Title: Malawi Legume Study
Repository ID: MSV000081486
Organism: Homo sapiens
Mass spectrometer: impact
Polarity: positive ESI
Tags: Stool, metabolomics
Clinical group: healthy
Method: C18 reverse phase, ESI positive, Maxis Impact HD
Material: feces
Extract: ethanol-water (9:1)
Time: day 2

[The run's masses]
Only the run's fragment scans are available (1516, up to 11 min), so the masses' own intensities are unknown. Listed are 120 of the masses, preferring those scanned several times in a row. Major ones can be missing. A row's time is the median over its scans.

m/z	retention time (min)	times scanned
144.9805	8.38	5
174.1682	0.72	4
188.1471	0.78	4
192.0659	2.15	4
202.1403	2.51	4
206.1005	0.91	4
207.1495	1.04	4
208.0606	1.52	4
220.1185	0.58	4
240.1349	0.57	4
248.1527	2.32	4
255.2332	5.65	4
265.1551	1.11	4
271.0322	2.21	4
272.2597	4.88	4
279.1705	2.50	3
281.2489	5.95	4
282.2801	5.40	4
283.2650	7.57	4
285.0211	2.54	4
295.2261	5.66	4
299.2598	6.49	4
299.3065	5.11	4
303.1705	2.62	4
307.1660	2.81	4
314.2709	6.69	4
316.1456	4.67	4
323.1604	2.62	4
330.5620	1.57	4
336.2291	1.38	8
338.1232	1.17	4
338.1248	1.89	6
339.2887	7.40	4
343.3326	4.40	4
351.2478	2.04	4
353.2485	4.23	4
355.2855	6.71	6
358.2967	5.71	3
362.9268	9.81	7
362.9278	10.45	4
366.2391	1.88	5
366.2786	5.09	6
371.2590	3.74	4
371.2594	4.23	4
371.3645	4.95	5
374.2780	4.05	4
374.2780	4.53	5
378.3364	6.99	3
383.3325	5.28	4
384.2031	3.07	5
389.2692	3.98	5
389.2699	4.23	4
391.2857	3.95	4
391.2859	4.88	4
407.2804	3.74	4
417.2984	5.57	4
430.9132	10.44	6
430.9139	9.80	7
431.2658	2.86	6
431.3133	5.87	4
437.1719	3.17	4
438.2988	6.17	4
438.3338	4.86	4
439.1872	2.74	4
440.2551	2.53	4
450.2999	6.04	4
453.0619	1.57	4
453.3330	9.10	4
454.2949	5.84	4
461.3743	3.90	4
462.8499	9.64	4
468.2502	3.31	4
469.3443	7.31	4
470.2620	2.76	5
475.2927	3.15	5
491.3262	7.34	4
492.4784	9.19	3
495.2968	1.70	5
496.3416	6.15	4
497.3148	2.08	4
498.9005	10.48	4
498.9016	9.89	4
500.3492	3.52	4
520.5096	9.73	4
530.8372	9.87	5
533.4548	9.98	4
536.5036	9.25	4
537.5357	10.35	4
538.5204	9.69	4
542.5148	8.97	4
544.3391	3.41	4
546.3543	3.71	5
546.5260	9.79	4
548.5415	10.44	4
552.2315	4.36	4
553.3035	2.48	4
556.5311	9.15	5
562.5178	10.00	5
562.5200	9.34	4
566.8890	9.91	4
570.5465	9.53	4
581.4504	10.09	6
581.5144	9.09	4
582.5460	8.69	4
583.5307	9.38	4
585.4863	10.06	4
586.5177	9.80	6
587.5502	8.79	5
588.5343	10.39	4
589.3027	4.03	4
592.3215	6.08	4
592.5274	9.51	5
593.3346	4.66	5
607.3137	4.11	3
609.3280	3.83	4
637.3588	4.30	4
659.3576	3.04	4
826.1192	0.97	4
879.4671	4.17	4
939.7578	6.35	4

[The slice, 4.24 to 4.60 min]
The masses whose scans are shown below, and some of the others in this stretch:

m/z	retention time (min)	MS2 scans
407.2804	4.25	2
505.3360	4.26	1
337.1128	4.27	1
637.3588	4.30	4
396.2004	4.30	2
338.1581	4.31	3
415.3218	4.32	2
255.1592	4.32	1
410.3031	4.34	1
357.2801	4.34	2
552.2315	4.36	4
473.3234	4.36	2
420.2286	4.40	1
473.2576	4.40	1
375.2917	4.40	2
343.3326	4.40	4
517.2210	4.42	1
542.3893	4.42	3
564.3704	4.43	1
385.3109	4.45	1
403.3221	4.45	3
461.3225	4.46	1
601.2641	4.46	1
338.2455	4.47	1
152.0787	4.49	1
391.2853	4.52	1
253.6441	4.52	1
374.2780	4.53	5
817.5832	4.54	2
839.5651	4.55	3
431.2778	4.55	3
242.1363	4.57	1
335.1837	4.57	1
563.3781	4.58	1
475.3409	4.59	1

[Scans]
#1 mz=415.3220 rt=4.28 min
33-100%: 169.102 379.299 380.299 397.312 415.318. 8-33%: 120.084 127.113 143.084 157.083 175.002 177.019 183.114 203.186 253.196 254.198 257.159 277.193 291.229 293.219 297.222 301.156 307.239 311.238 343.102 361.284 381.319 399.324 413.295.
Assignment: Ion formula C27H43O3+; adduct and structure open. Much of the strong signal is not assigned to this ion.

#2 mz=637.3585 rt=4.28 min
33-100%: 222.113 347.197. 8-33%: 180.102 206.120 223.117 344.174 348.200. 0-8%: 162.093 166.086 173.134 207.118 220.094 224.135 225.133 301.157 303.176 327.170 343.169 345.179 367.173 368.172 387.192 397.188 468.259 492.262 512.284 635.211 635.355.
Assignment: Tentative composition C32H54NaO11+. This scan alone may not settle the call. Much of the strong signal is not assigned to this ion.

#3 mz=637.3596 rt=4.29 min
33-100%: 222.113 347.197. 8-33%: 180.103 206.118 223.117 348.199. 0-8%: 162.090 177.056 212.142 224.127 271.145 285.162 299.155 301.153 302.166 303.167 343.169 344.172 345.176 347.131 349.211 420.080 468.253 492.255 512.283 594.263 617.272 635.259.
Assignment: Tentative composition C32H54NaO11+. This scan alone may not settle the call. Much of the strong signal is not assigned to this ion.

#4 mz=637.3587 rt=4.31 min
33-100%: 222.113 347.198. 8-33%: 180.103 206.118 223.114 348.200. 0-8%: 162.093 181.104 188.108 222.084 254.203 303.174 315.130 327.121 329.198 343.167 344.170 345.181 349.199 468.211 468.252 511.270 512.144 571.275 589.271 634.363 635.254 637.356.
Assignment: Tentative composition C32H54NaO11+. This scan alone may not settle the call. Much of the strong signal is not assigned to this ion.

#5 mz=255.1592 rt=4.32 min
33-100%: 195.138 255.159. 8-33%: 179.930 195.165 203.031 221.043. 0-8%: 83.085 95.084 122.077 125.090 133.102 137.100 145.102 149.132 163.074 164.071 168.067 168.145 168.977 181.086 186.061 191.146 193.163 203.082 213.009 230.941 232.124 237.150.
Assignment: Ion C14H23O4+, likely [M+H]+ of C14H22O4; structure open. This scan alone may not settle the call.
Assigned peaks:
255.159 = C14H23O4+ precursor
237.150 = C14H21O3+ (H2O lost)
195.138 = C12H19O2+ (C2H4O2 lost)
181.086 = C10H13O3+ (C4H10O lost)
149.132 = C11H17+
145.102 = C11H13+
133.102 = C10H13+
83.085 = C6H11+

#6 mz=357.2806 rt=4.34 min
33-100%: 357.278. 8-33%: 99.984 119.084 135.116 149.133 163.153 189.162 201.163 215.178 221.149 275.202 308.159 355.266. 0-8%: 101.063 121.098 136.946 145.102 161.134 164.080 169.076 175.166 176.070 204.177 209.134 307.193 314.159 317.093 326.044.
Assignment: Tentative composition C24H37O2+.

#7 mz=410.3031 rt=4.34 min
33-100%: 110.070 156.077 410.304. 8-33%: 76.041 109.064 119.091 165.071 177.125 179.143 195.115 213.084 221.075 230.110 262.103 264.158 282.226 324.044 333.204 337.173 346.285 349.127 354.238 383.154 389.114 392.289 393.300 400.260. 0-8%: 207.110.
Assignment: Tentative composition C22H40N3O4+.
Chance of each structure for C22H39N3O4 [M+H]+:
3-hydroxyhexadecanoyl histidine, CCCCCCCCCCCCCC(O)CC(=O)NC(Cc1cnc[nH]1)C(=O)O (in silico) 0.11
CCCCCCCCCCCCCCC(O)C(=O)NC(Cc1cnc[nH]1)C(=O)O (in silico) 0.04
something else 0.85
Assigned peaks:
410.304 = C22H40N3O4+ precursor
392.289 = C22H38N3O3+ (H2O lost)
354.238 = C18H32N3O4+ (C4H8 lost)
346.285 = C21H36N3O+ (CH2O2 + H2O lost)
264.158 = C15H22NO3+
195.115 = C10H15N2O2+
179.143 = C12H19O+
177.125 = C7H17N2O3+
165.071 = C13H9+
156.077 = C6H10N3O2+
110.070 = C5H8N3+
76.041 = C2H6NO2+

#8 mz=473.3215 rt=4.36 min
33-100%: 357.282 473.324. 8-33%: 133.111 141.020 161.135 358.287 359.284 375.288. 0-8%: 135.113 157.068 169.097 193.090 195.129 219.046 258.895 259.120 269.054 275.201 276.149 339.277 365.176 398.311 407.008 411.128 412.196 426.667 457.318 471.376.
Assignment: Formula candidates: C28H45N2O2S+ 0.09.

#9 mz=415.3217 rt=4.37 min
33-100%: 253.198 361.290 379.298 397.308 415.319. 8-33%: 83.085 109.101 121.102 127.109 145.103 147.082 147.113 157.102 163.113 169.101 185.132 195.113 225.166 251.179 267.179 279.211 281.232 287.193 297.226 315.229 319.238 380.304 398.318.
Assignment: Ion formula C27H43O3+; adduct and structure open.
Chance of each structure:
Calcitetrol, C=C1C(=CC=C2CCCC3(C)C2CCC3C(C)CCC(O)C(C)(C)O)CC(O)CC1O as [M+H-H2O]+ 0.34
CC1=C(C#CC2=CCCC3(C)C2CCC3C(C)CCCC(C)(C)O)CC(O)CC1O as [M+H]+ 0.04
something else 0.62
Assigned peaks:
415.319 = C27H43O3+ precursor
397.308 = C27H41O2+ (H2O lost)
379.298 = C27H39O+ (2 H2O lost)
361.290 = C27H37+ (3 H2O lost)
315.229 = C21H31O2+
253.198 = C19H25+
225.166 = C17H21+
185.132 = C14H17+
169.101 = C13H13+
163.113 = C11H15O+
157.102 = C12H13+
147.082 = C10H11O+
145.103 = C11H13+
121.102 = C9H13+
109.101 = C8H13+
83.085 = C6H11+

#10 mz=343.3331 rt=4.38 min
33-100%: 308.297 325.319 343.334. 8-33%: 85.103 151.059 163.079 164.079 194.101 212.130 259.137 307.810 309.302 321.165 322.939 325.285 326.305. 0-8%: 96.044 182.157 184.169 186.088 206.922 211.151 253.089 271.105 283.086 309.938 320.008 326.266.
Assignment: Tentative composition C20H43N2O2+.

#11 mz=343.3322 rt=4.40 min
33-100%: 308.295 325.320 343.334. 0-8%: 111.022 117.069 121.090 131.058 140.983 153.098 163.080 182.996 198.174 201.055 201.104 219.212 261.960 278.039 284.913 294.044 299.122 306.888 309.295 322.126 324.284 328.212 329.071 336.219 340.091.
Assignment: Mass differences fit H2O to 325.320, H2O + NH3 to 308.295. Formula candidates: C20H43N2O2+ 0.75. The first would be C20H42N2O2 as [M+H]+. If C20H43N2O2+: fragments: 325.320 C20H41N2O+, 308.295 C20H38NO+, 117.069 C9H9+.

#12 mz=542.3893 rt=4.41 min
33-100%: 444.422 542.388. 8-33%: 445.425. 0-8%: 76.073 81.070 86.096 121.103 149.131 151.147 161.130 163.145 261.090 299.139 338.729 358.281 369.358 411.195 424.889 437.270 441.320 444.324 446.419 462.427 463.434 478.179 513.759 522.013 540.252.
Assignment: Ion C30H56NO5S+, likely [M+H]+ of C30H55NO5S; structure open. Likely class: Steroids and steroid derivatives.
Assigned peaks:
542.388 = C30H56NO5S+ precursor
462.427 = C30H56NO2+ (SO3 lost)
444.422 = C30H54NO+ (H2O4S lost)

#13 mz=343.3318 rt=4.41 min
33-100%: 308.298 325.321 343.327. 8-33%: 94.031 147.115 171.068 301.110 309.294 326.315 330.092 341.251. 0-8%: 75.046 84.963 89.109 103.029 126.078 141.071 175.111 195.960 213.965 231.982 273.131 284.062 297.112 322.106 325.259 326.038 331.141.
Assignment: Mass differences fit H2O to 325.321. By mass alone: 89.109 C4H13N2+.

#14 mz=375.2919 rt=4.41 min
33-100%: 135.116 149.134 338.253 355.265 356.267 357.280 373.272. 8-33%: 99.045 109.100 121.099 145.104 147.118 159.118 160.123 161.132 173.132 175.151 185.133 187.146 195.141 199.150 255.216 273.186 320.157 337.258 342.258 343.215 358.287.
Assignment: Ion formula C24H39O3+; adduct and structure open.

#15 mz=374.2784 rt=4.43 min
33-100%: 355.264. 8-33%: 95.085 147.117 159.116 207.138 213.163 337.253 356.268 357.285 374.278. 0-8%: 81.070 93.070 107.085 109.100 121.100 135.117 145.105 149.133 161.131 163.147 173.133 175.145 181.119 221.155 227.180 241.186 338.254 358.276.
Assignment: By mass alone: 173.133 C13H17+. Formula candidates: C22H36N3O2+ 0.18.

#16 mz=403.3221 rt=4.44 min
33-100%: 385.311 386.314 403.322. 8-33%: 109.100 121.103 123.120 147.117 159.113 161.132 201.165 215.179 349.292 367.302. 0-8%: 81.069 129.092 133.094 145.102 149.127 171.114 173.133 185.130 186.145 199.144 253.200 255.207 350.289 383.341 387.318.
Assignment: Tentatively CC(CCC(O)CCO)C1CCC2C3C(O)CC4CC(O)CCC4(C)C3CC(O)C12C or a related isomer (C26H46O5, [M+H-2H2O]+). Likely class: Steroids and steroid derivatives.
Assigned peaks:
403.322 = C26H43O3+ precursor
385.311 = C26H41O2+ (H2O lost)
367.302 = C26H39O+ (2 H2O lost)
349.292 = C26H37+ (3 H2O lost)
215.179 = C16H23+
201.165 = C15H21+
173.133 = C13H17+
161.132 = C12H17+
147.117 = C11H15+
145.102 = C11H13+
129.092 = C7H13O2+
121.103 = C9H13+
109.100 = C8H13+
81.069 = C6H9+

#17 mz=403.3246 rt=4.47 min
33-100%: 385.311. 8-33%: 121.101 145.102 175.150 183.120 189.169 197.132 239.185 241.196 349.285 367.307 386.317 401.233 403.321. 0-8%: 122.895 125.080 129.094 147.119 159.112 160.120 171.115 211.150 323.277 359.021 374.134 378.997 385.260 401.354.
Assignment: Tentative composition C26H43O3+.
Assigned peaks:
403.321 = C26H43O3+ precursor
385.311 = C26H41O2+ (H2O lost)
323.277 = C24H35+
241.196 = C18H25+
211.150 = C16H19+
197.132 = C15H17+
175.150 = C13H19+
145.102 = C11H13+
121.101 = C9H13+

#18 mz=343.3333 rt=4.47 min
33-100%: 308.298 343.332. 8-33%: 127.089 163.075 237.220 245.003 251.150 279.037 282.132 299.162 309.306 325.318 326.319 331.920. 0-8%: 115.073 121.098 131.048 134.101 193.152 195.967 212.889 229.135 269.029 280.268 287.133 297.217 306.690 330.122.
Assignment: Mass differences fit H2O + NH3 to 308.298.

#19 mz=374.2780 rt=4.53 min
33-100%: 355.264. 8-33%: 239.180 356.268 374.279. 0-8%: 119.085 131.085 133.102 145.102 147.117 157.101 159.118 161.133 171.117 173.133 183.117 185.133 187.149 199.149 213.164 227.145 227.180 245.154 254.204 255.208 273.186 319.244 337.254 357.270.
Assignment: Formula candidates: C22H36N3O2+ 0.56. The first would be C22H35N3O2 as [M+H]+. If C22H36N3O2+: peaks explained: 245.154 C16H21O2+, 239.180 C18H23+, 227.180 C17H23+, 213.164 C16H21+, 199.149 C15H19+, 159.118 C12H15+, 145.102 C11H13+.

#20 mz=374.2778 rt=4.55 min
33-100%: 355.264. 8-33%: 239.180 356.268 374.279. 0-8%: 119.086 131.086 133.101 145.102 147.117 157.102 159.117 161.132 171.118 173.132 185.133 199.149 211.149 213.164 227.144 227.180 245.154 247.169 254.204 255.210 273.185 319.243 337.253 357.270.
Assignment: Formula candidates: C22H36N3O2+ 0.56. The first would be C22H35N3O2 as [M+H]+. If C22H36N3O2+: fragments: 245.154 C16H21O2+, 239.180 C18H23+, 227.180 C17H23+, 213.164 C16H21+, 199.149 C15H19+, 185.133 C14H17+, 159.117 C12H15+, 145.102 C11H13+.

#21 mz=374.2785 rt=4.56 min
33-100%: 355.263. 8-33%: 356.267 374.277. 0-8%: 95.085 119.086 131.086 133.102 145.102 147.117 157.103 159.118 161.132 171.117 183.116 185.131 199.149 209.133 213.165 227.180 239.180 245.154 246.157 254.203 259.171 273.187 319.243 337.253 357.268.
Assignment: Formula candidates: C22H36N3O2+ 0.65; C20H37N3NaO2+ 0.09. The first would be C22H35N3O2 as [M+H]+. If C22H36N3O2+: assigned ions: 273.187 C18H25O2+, 245.154 C16H21O2+, 239.180 C18H23+, 227.180 C17H23+, 213.165 C16H21+, 199.149 C15H19+, 159.118 C12H15+, 145.102 C11H13+.

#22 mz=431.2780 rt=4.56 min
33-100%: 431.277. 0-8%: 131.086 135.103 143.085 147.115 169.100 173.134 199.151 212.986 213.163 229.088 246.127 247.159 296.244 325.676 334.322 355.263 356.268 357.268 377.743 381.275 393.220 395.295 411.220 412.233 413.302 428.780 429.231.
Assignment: Ion formula C24H40NaO5+; adduct and structure open. This scan alone may not settle the call.

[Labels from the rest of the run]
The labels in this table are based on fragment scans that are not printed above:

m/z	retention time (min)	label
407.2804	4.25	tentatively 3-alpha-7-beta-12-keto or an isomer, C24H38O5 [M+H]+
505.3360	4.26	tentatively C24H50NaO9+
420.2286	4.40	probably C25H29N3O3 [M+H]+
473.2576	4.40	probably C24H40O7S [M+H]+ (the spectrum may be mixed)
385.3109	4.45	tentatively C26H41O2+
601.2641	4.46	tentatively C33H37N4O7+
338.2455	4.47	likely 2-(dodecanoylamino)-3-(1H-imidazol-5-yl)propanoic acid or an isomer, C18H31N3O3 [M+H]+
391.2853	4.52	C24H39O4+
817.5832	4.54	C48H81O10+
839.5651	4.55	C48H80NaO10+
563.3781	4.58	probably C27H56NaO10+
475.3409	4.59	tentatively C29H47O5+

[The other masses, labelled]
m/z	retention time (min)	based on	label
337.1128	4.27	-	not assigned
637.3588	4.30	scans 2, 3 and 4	tentatively C32H54NaO11+ (the spectrum may be mixed)
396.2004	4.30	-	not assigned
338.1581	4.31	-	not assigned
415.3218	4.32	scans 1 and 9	probably C27H43O3+ (the spectrum may be mixed)
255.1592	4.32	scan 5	probably C14H22O4 [M+H]+
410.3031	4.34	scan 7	tentatively C22H40N3O4+
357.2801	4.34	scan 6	tentatively C24H37O2+
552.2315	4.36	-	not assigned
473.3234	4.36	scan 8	not assigned
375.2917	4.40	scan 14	probably C24H39O3+
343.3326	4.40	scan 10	tentatively C20H43N2O2+
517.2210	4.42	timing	probably [M+2Na-H]+ of the molecule that gives 473.2576 (C24H40O7S)
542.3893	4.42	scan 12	probably C30H55NO5S [M+H]+
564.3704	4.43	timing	probably [M+Na]+ of the molecule that gives 542.3893 (C30H55NO5S)
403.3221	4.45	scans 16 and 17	tentatively CC(CCC(O)CCO)C1CCC2C3C(O)CC4CC(O)CCC4(C)C3CC(O)C12C or an isomer, C26H46O5 [M+H-2H2O]+
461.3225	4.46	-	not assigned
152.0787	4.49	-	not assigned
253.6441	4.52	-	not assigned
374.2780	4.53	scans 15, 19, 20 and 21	not assigned
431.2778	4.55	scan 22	probably C24H40NaO5+
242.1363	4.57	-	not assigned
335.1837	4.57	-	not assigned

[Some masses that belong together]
- At 4.40 min, 2 masses probably come from one molecule, C24H40O7S: 473.2576 [M+H]+ and 517.2210 [M+2Na-H]+.
- At 4.42 min, 2 masses probably come from one molecule, C30H55NO5S: 542.3893 [M+H]+ and 564.3704 [M+Na]+.